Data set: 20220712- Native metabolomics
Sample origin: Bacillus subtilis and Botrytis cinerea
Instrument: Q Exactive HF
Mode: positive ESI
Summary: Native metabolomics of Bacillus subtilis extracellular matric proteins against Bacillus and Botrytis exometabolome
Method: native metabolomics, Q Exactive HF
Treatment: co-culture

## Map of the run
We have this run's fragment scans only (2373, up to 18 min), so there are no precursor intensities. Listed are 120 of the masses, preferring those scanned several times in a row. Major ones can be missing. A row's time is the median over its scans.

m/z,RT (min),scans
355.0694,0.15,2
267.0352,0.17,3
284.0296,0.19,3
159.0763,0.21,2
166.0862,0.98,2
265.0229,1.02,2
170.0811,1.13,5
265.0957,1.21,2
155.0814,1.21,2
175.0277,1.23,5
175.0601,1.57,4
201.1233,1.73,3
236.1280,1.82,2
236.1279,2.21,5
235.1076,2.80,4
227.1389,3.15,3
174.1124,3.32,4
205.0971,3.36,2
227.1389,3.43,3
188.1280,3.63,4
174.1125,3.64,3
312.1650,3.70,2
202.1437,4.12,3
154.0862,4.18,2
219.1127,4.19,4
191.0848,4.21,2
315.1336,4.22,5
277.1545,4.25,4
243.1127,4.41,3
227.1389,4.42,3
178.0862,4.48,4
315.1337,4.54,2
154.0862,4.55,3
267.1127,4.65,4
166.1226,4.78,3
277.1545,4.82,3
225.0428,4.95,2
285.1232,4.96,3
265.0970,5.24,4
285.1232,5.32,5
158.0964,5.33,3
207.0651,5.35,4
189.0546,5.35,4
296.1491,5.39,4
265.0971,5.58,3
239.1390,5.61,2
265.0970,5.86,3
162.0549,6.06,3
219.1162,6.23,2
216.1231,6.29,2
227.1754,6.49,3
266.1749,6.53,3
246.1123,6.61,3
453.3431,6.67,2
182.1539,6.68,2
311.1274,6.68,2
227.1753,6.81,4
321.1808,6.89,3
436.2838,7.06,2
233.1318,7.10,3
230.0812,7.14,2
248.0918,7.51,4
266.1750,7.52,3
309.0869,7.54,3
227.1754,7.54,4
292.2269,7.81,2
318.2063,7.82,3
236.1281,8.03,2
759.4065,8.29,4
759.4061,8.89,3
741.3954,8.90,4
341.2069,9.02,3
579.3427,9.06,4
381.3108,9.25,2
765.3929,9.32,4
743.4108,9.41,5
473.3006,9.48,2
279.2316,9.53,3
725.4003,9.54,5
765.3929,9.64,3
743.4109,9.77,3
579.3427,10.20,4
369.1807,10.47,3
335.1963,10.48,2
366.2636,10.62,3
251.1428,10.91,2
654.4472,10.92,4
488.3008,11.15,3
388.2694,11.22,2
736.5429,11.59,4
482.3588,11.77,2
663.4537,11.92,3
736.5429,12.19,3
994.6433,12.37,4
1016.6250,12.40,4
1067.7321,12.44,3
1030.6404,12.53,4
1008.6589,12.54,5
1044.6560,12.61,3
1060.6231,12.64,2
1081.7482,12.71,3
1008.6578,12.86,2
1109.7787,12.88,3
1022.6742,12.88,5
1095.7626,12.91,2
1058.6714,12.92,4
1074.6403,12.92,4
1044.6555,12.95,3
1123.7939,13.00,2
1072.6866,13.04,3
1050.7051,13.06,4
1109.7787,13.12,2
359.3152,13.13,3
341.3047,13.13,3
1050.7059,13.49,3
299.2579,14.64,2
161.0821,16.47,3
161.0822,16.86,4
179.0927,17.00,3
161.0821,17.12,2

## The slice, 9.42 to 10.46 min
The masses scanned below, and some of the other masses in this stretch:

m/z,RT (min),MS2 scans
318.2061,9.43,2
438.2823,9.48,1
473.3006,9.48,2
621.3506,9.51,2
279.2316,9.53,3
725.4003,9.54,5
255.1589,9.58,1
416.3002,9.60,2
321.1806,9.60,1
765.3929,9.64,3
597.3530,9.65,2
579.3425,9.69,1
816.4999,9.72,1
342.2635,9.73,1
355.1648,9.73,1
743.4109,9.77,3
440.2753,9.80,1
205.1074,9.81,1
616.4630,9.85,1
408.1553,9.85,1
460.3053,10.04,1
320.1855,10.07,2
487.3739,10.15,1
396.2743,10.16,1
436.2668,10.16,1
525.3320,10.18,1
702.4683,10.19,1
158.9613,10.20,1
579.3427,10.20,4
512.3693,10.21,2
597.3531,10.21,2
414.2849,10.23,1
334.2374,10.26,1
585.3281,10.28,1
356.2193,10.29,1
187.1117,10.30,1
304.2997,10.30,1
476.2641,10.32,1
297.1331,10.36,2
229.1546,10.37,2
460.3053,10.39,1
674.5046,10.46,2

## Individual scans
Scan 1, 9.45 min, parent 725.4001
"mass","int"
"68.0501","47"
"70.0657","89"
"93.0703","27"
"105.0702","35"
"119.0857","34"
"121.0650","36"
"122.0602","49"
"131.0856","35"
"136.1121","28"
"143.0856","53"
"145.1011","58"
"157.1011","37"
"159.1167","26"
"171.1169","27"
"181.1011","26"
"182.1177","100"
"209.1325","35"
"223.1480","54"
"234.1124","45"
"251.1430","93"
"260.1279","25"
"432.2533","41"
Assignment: Ion formula probably C40H57N2O10+. Confidence 0.59.
Fragment ions: 432.2533 C28H34NO3+ | 260.1279 C15H18NO3+ | 251.1430 C18H19O+ | 234.1124 C13H16NO3+ | 223.1480 C17H19+ | 209.1325 C16H17+ | 182.1177 C10H16NO2+ | 181.1011 C14H13+ | 171.1169 C13H15+ | 159.1167 C12H15+ | 157.1011 C12H13+ | 145.1011 C11H13+ | 143.0856 C11H11+ | 136.1121 C9H14N+ | 131.0856 C10H11+ | 122.0602 C7H8NO+ | 121.0650 C8H9O+ | 119.0857 C9H11+ | 105.0702 C8H9+ | 93.0703 C7H9+ | 70.0657 C4H8N+ | 68.0501 C4H6N+

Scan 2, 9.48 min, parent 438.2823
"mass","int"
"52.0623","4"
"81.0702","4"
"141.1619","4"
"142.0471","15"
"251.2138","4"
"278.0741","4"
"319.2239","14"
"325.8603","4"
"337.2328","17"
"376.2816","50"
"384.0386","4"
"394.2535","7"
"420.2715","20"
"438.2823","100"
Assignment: Ion C22H41NNaO6+, likely [M+Na]+ of C22H41NO6; structure open. Confidence 0.97.
Chance of each structure for C22H41NO6 [M+Na]+: CC(O)C(NC(=O)CCCCCCCC1OC1CCCCCCCCO)C(=O)O (in silico) (0.07) | CC(O)C(NC(=O)CCCCCCCCCCCCCCCCC(=O)O)C(=O)O (in silico) (0.06) | something else (0.87)
Fragment ions: 438.2823 C22H41NNaO6+ precursor | 142.0471 C4H9NNaO3+ | 81.0702 C6H9+

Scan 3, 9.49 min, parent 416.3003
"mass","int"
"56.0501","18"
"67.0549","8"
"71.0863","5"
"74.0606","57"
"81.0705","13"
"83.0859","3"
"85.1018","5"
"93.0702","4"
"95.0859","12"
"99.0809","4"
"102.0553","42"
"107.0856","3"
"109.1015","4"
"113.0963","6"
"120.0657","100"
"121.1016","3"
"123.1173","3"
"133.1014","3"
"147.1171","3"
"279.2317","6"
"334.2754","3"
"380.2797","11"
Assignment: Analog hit: 3-hydroxyhexadecanoyl homoserine | CCCCCCCCCCCCCC(O)CC(=O)NC(CCO)C(=O)O | [M+H]+ | delta +42.0106 | +C2H2O. So [M+H]+ of C22H41NO6. Treat the relationship as a lead only.
Fragment ions: 380.2797 C22H38NO4+ (2 H2O lost) | 279.2317 C18H31O2+ (C4H11NO4 lost) | 123.1173 C9H15+ | 121.1016 C9H13+ | 120.0657 C4H10NO3+ | 113.0963 C7H13O+ | 109.1015 C8H13+ | 107.0856 C8H11+ | 102.0553 C4H8NO2+ | 99.0809 C6H11O+ | 95.0859 C7H11+ | 93.0702 C7H9+ | 85.1018 C6H13+ | 83.0859 C6H11+ | 81.0705 C6H9+ | 74.0606 C3H8NO+ | 71.0863 C5H11+ | 67.0549 C5H7+ | 56.0501 C3H6N+

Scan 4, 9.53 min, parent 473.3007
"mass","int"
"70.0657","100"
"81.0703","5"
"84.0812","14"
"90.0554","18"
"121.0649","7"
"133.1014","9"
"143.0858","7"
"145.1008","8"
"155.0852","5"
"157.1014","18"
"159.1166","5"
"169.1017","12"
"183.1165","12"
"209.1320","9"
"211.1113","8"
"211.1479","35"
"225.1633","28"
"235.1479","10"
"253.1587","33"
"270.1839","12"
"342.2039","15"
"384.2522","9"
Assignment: Fragments with one fitting formula: 169.1017 C13H13+, 157.1014 C12H13+, 143.0858 C11H11+, 133.1014 C10H13+, 121.0649 C8H9O+, 90.0554 C3H8NO2+, 84.0812 C5H10N+, 81.0703 C6H9+, 70.0657 C4H8N+. Commonly read as 70.0657 (proline immonium), though other structures fit. No formula scored well. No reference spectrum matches.

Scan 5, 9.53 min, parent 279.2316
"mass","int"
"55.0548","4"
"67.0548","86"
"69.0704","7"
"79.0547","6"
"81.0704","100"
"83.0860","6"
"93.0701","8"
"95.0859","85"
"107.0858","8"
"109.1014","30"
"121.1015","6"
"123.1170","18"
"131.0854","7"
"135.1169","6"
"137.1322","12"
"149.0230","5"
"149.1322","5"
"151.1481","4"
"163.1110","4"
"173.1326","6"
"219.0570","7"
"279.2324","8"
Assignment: The ion is C18H31O2+. Confidence 1.00. Likely class: Fatty Acyls.
Fragment ions: 279.2324 C18H31O2+ precursor | 149.1322 C11H17+ (C7H14O2 lost) | 137.1322 C10H17+ (C8H14O2 lost) | 135.1169 C10H15+ (C8H16O2 lost) | 131.0854 C10H11+ | 123.1170 C9H15+ (C9H16O2 lost) | 121.1015 C9H13+ (C9H18O2 lost) | 109.1014 C8H13+ (C10H18O2 lost) | 107.0858 C8H11+ (C10H20O2 lost) | 95.0859 C7H11+ (C11H20O2 lost) | 93.0701 C7H9+ (C11H22O2 lost) | 83.0860 C6H11+ (C12H20O2 lost) | 81.0704 C6H9+ (C12H22O2 lost) | 79.0547 C6H7+ | 69.0704 C5H9+ | 67.0548 C5H7+ | 55.0548 C4H7+

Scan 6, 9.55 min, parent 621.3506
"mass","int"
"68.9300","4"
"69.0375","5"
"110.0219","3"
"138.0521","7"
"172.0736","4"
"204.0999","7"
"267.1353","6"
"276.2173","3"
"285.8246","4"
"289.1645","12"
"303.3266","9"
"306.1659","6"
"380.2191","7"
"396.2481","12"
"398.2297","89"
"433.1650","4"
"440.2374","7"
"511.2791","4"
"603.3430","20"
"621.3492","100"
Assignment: Ion C34H50N2NaO7+, likely [M+Na]+ of C34H50N2O7; structure open. Confidence 0.77.
Fragment ions: 621.3492 C34H50N2NaO7+ precursor | 603.3430 C34H48N2NaO6+ (H2O lost) | 511.2791 C27H40N2NaO6+ (C7H10O lost) | 398.2297 C21H34O7+• | 289.1645 C14H25O6+ | 204.0999 C10H15NNaO2+ | 172.0736 C9H11NNaO+ | 138.0521 C5H9NNaO2+

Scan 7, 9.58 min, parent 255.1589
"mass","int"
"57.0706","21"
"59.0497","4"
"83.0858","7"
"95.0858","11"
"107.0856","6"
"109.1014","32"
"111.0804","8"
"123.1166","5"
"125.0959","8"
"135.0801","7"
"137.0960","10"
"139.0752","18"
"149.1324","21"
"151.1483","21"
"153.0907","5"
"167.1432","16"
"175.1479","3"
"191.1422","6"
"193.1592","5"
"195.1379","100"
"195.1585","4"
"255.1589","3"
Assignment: Ion C14H23O4+, likely [M+H]+ of C14H22O4; structure open. Confidence 0.91.
Fragment ions: 255.1589 C14H23O4+ precursor | 195.1379 C12H19O2+ (C2H4O2 lost) | 193.1592 C13H21O+ (CH2O3 lost) | 167.1432 C11H19O+ (C3H4O3 lost) | 153.0907 C9H13O2+ (C5H10O2 lost) | 151.1483 C11H19+ (C3H4O4 lost) | 149.1324 C11H17+ (C3H6O4 lost) | 139.0752 C8H11O2+ (C6H12O2 lost) | 137.0960 C9H13O+ (C5H10O3 lost) | 135.0801 C9H11O+ (C5H12O3 lost) | 125.0959 C8H13O+ (C6H10O3 lost) | 123.1166 C9H15+ (C5H8O4 lost) | 111.0804 C7H11O+ (C7H12O3 lost) | 109.1014 C8H13+ (C6H10O4 lost) | 107.0856 C8H11+ (C6H12O4 lost) | 95.0858 C7H11+ (C7H12O4 lost) | 83.0858 C6H11+ (C8H12O4 lost) | 57.0706 C4H9+ (C10H14O4 lost)

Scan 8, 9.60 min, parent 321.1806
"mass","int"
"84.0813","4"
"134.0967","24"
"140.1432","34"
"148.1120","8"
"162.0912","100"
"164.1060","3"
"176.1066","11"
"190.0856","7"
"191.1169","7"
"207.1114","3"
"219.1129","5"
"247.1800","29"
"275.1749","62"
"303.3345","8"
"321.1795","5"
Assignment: Ion C17H25N2O4+, likely [M+H]+ of C17H24N2O4; structure open. Confidence 0.93. Likely class: Carboxylic acids and derivatives.
Fragment ions: 321.1795 C17H25N2O4+ precursor | 247.1800 C15H23N2O+ (C2H2O3 lost) | 219.1129 C12H15N2O2+ (C5H10O2 lost) | 176.1066 C11H14NO+ (C6H11NO3 lost) | 162.0912 C10H12NO+ (C7H13NO3 lost) | 148.1120 C10H14N+ (C7H11NO4 lost) | 140.1432 C9H18N+ (C8H7NO4 lost) | 134.0967 C9H12N+ (C8H13NO4 lost)

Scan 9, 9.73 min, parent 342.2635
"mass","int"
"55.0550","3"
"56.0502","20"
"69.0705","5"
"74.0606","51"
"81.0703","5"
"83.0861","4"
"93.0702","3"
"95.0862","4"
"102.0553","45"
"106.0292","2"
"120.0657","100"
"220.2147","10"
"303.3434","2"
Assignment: C19H35NO4, seen as [M+H]+: FA 15:1 amide of threonine. Compound class: N-acyl amide.
Fragment ions: 120.0657 C4H10NO3+ | 102.0553 C4H8NO2+ | 95.0862 C7H11+ | 93.0702 C7H9+ | 83.0861 C6H11+ | 81.0703 C6H9+ | 74.0606 C3H8NO+ | 69.0705 C5H9+ | 56.0502 C3H6N+ | 55.0550 C4H7+

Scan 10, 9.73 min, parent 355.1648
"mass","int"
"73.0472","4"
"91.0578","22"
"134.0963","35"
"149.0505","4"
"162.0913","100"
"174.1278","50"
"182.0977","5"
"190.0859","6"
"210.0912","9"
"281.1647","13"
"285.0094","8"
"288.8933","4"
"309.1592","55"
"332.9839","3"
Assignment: Ion C20H23N2O4+, likely [M+H]+ of C20H22N2O4; structure open. Confidence 0.97. Likely class: Carboxylic acids and derivatives.
Fragment ions: 281.1647 C18H21N2O+ (C2H2O3 lost) | 210.0912 C14H12NO+ (C6H11NO3 lost) | 190.0859 C11H12NO2+ (C9H11NO2 lost) | 182.0977 C13H12N+ (C7H11NO4 lost) | 174.1278 C12H16N+ (C8H7NO4 lost) | 162.0913 C10H12NO+ (C10H11NO3 lost) | 134.0963 C9H12N+

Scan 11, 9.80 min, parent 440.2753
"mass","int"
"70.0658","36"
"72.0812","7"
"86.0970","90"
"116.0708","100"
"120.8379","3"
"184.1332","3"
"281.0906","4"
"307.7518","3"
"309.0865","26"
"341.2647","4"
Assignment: Ion C22H38N3O6+, likely [M+H]+ of C22H37N3O6; structure open. Confidence 0.93. Likely class: Carboxylic acids and derivatives.
Fragment ions: 116.0708 C5H10NO2+ | 86.0970 C5H12N+ | 72.0812 C4H10N+ | 70.0658 C4H8N+

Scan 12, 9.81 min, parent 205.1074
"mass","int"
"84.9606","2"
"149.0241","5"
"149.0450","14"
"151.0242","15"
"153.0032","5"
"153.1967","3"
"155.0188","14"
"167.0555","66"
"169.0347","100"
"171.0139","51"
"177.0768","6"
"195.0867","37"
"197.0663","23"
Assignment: Neutral losses: C4H8 to 149.0450. Fragments with one fitting formula: 149.0450 C5H9O5+. No formula scored well. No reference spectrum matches.

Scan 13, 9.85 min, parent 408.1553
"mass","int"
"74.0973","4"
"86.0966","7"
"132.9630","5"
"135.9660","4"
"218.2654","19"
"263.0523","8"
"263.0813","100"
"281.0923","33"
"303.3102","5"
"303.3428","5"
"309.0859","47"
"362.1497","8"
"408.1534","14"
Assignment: Ion C22H22N3O5+, likely [M+H]+ of C22H21N3O5; structure open. Confidence 0.93.
Chance of each structure for C22H21N3O5 [M+H]+: CC(C)C(NC(=O)c1cc2c([nH]c3ccccc32)c(-c2ccc(CO)o2)n1)C(=O)O (in silico) (0.23) | something else (0.77)
Fragment ions: 408.1534 C22H22N3O5+ precursor | 362.1497 C21H20N3O3+ (CH2O2 lost) | 281.0923 C16H13N2O3+ (C6H9NO2 lost) | 263.0813 C16H11N2O2+ (C6H11NO3 lost) | 86.0966 C5H12N+ | 74.0973 C4H12N+

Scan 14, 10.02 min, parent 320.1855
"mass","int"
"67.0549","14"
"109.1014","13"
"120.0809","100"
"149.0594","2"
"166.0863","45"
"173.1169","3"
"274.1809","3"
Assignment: Ion C18H26NO4+, likely [M+H]+ of C18H25NO4; structure open. Confidence 0.99. Likely class: Carboxylic acids and derivatives.
Chance of each structure for C18H25NO4 [M+H]+: CC(=O)CCCCCCC(=O)NC(Cc1ccccc1)C(=O)O (in silico) (0.11) | something else (0.89)
Fragment ions: 166.0863 C9H12NO2+ (C9H14O2 lost) | 120.0809 C8H10N+ | 109.1014 C8H13+ | 67.0549 C5H7+

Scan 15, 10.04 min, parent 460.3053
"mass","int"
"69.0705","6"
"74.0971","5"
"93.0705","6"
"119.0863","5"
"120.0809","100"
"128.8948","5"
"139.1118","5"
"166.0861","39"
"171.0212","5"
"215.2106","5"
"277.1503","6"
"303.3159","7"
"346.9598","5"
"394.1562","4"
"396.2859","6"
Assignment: Ion C27H42NO5+, likely [M+H]+ of C27H41NO5; structure open. Confidence 0.89. Likely class: Carboxylic acids and derivatives.
Fragment ions: 166.0861 C9H12NO2+ | 139.1118 C9H15O+ | 120.0809 C8H10N+ | 119.0863 C9H11+ | 93.0705 C7H9+ | 74.0971 C4H12N+ | 69.0705 C5H9+

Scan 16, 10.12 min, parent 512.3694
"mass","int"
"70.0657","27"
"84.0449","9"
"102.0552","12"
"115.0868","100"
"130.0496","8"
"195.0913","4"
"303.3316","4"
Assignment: Ion C27H50N3O6+, likely [M+H]+ of C27H49N3O6; structure open. Confidence 0.97. Likely class: Carboxylic acids and derivatives.
Chance of each structure for C27H49N3O6 [M+H]+: CCCCCCC=CCCCCCCCCC(=O)NC(CCC(=O)O)C(=O)NC(CCCN)C(=O)O (in silico) (0.20) | something else (0.80)
Fragment ions: 195.0913 C13H11N2+ | 130.0496 C5H8NO3+ | 115.0868 C5H11N2O+ | 102.0552 C4H8NO2+ | 84.0449 C4H6NO+ | 70.0657 C4H8N+

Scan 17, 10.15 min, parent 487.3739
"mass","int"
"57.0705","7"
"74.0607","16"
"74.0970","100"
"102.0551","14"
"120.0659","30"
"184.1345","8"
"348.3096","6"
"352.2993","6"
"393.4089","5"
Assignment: Ion formula probably C26H51N2O6+. Confidence 0.71.
Chance of each structure for C26H50N2O6 [M+H]+: CCCCCCCCCCCCCC(=O)NC(C(=O)NC(C(=O)O)C(O)CCCCC)C(C)O (0.14) | something else (0.86)
Fragment ions: 184.1345 C10H18NO2+ | 120.0659 C4H10NO3+ | 102.0551 C4H8NO2+ | 74.0970 C4H12N+ | 74.0607 C3H8NO+ | 57.0705 C4H9+

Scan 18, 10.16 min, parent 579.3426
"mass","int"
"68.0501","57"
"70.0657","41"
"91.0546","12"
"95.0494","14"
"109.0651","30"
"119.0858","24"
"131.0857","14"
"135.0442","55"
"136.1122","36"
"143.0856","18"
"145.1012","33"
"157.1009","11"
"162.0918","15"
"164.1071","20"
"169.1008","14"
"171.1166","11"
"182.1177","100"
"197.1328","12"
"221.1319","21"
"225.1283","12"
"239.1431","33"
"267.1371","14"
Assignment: Ion formula probably C34H47N2O6+. Confidence 0.81.
Fragment ions: 239.1431 C17H19O+ | 225.1283 C16H17O+ | 197.1328 C15H17+ | 182.1177 C10H16NO2+ | 171.1166 C13H15+ | 169.1008 C13H13+ | 164.1071 C10H14NO+ | 162.0918 C10H12NO+ | 157.1009 C12H13+ | 145.1012 C11H13+ | 143.0856 C11H11+ | 136.1122 C9H14N+ | 135.0442 C8H7O2+ | 131.0857 C10H11+ | 119.0858 C9H11+ | 109.0651 C7H9O+ | 95.0494 C6H7O+ | 91.0546 C7H7+ | 70.0657 C4H8N+ | 68.0501 C4H6N+

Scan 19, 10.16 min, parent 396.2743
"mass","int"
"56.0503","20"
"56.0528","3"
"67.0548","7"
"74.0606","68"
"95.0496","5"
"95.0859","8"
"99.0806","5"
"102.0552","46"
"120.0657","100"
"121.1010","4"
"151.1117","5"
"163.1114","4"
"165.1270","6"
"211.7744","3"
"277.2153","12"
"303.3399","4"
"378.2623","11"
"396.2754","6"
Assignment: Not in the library, but it fragments like FA 18:3 amide of threonine offset by +15.9949 = +O. Likely C22H37NO5, observed as [M+H]+. Probably an extra oxygen (hydroxylated or oxidized form); the site is not known. The formula is firmer than the structure.
Fragment ions: 396.2754 C22H38NO5+ precursor | 165.1270 C11H17O+ | 163.1114 C11H15O+ | 151.1117 C10H15O+ | 121.1010 C9H13+ | 120.0657 C4H10NO3+ | 102.0552 C4H8NO2+ | 99.0806 C6H11O+ | 95.0859 C7H11+ | 95.0496 C6H7O+ | 74.0606 C3H8NO+ | 67.0548 C5H7+ | 56.0503 C3H6N+

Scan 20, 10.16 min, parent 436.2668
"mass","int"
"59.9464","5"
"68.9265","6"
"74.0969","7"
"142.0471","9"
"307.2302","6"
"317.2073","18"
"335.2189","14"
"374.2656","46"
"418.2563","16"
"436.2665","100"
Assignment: Ion C22H39NNaO6+, likely [M+Na]+ of C22H39NO6; structure open.

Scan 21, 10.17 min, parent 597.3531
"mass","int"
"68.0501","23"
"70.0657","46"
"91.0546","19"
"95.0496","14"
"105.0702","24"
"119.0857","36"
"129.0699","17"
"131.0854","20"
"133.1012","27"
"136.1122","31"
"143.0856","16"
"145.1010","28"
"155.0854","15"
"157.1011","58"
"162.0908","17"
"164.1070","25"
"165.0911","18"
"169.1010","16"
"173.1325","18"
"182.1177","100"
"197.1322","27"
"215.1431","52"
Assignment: Ion formula probably C34H49N2O7+. Confidence 0.63.
Fragment ions: 215.1431 C15H19O+ | 197.1322 C15H17+ | 182.1177 C10H16NO2+ | 173.1325 C13H17+ | 169.1010 C13H13+ | 165.0911 C10H13O2+ | 164.1070 C10H14NO+ | 162.0908 C10H12NO+ | 157.1011 C12H13+ | 155.0854 C12H11+ | 145.1010 C11H13+ | 143.0856 C11H11+ | 136.1122 C9H14N+ | 133.1012 C10H13+ | 131.0854 C10H11+ | 129.0699 C10H9+ | 119.0857 C9H11+ | 105.0702 C8H9+ | 95.0496 C6H7O+ | 91.0546 C7H7+ | 70.0657 C4H8N+ | 68.0501 C4H6N+

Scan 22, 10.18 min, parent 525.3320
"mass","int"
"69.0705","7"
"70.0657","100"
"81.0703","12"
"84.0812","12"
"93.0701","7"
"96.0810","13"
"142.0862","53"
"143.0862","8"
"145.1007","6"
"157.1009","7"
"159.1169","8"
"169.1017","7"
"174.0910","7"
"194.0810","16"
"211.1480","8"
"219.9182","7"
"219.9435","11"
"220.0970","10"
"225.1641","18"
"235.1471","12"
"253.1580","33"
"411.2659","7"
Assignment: Fragments with one fitting formula: 169.1017 C13H13+, 159.1169 C12H15+, 143.0862 C11H11+, 142.0862 C7H12NO2+, 96.0810 C6H10N+, 93.0701 C7H9+, 84.0812 C5H10N+, 81.0703 C6H9+, 70.0657 C4H8N+. Commonly read as 70.0657 (proline immonium), though other structures fit. No formula scored well. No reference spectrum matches.

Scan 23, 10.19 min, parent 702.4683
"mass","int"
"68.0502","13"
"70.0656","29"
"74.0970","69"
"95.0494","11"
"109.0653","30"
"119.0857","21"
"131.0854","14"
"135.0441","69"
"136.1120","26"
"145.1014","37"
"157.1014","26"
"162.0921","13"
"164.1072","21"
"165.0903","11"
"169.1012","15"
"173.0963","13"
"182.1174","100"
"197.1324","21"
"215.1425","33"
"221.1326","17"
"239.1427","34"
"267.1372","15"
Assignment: Fragments with one fitting formula: 169.1012 C13H13+, 164.1072 C10H14NO+, 157.1014 C12H13+, 145.1014 C11H13+, 136.1120 C9H14N+, 131.0854 C10H11+, 119.0857 C9H11+, 109.0653 C7H9O+, 95.0494 C6H7O+, 74.0970 C4H12N+, 70.0656 C4H8N+. Commonly read as 70.0656 (proline immonium), though other structures fit. Candidate ion formulas, none certain: C39H64N3O8+ 0.21. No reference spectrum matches.

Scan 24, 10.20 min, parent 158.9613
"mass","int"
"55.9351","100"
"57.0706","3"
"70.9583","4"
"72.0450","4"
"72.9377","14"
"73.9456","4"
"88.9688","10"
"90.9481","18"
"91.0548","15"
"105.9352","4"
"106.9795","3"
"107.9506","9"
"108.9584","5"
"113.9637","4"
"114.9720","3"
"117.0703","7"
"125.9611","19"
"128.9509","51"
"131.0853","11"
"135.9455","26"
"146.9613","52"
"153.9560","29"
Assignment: Reads as salt cluster ion. Confidence 0.80.

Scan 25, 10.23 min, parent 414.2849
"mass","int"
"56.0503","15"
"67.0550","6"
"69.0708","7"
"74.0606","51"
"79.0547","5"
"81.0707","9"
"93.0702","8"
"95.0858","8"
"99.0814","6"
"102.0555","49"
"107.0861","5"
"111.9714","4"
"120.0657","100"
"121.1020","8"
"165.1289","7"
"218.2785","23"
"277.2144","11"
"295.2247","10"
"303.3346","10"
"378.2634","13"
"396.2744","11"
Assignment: Elutes with scan 20, and the two masses fit one molecule, C22H39NO6, as [M+Na]+ there and [M+H]+ here. That would make the ion C22H40NO6+.
Fragment ions: 396.2744 C22H38NO5+ (H2O lost) | 121.1020 C9H13+ | 120.0657 C4H10NO3+ | 107.0861 C8H11+ | 102.0555 C4H8NO2+ | 99.0814 C6H11O+ | 95.0858 C7H11+ | 93.0702 C7H9+ | 81.0707 C6H9+ | 79.0547 C6H7+ | 74.0606 C3H8NO+ | 69.0708 C5H9+ | 67.0550 C5H7+ | 56.0503 C3H6N+

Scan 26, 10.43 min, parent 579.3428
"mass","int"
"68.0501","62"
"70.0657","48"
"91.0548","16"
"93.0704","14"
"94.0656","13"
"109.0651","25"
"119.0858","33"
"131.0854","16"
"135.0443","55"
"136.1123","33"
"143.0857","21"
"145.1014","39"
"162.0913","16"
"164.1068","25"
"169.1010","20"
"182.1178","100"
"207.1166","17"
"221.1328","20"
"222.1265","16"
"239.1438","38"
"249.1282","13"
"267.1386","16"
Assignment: Ion formula probably C34H47N2O6+. Confidence 0.81.
Fragment ions: 267.1386 C18H19O2+ | 249.1282 C18H17O+ | 239.1438 C17H19O+ | 222.1265 C13H18O3+• | 221.1328 C17H17+ | 207.1166 C16H15+ | 182.1178 C10H16NO2+ | 169.1010 C13H13+ | 164.1068 C10H14NO+ | 162.0913 C10H12NO+ | 145.1014 C11H13+ | 143.0857 C11H11+ | 136.1123 C9H14N+ | 135.0443 C8H7O2+ | 131.0854 C10H11+ | 119.0858 C9H11+ | 109.0651 C7H9O+ | 94.0656 C6H8N+ | 93.0704 C7H9+ | 91.0548 C7H7+ | 70.0657 C4H8N+ | 68.0501 C4H6N+

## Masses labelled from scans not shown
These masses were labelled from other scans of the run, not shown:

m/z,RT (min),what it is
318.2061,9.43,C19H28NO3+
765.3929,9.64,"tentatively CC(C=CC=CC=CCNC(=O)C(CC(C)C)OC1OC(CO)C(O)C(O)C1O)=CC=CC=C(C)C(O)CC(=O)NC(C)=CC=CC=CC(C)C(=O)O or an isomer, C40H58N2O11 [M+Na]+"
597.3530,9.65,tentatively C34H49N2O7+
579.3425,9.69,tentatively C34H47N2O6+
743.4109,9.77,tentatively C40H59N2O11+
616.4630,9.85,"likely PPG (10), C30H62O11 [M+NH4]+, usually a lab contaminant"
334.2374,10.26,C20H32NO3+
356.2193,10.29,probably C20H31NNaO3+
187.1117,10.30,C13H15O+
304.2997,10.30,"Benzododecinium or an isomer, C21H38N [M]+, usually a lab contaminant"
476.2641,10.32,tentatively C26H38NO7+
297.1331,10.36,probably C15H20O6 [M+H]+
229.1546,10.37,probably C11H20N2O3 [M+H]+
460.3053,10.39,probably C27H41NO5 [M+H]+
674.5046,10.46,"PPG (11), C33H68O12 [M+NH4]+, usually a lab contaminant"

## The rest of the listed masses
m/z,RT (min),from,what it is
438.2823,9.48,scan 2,probably C22H41NO6 [M+Na]+
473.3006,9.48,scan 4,no label
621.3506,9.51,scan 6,probably C34H50N2O7 [M+Na]+
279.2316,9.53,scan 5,C18H31O2+
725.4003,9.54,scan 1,tentatively C40H57N2O10+
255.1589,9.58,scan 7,probably C14H22O4 [M+H]+
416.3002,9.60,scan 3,probably C22H41NO6 [M+H]+
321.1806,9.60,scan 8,probably C17H24N2O4 [M+H]+
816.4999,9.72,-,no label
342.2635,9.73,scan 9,"putatively FA 15:1 amide of threonine, C19H35NO4 [M+H]+"
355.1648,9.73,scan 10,probably C20H22N2O4 [M+H]+
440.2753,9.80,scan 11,probably C22H37N3O6 [M+H]+
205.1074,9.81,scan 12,no label
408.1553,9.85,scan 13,probably C22H21N3O5 [M+H]+
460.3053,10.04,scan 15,probably C27H41NO5 [M+H]+
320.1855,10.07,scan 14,probably C18H25NO4 [M+H]+
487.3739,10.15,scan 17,tentatively C26H51N2O6+
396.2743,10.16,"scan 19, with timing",probably [M+H-H2O]+ of the molecule that gives 414.2849 (C22H39NO6)
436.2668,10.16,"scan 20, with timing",probably [M+Na]+ of the molecule that gives 414.2849 (C22H39NO6)
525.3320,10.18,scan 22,no label
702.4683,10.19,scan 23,no label
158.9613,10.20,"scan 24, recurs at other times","probably a salt cluster ion (perhaps background, or a peak's tail)"
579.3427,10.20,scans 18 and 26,tentatively C34H47N2O6+
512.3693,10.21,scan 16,probably C27H49N3O6 [M+H]+
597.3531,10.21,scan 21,tentatively C34H49N2O7+
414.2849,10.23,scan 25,probably C22H39NO6 [M+H]+
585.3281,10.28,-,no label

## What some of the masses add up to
- At 10.23 min, 3 masses probably come from one molecule, C22H39NO6: 414.2849 [M+H]+, 436.2668 [M+Na]+ and 396.2743 [M+H-H2O]+.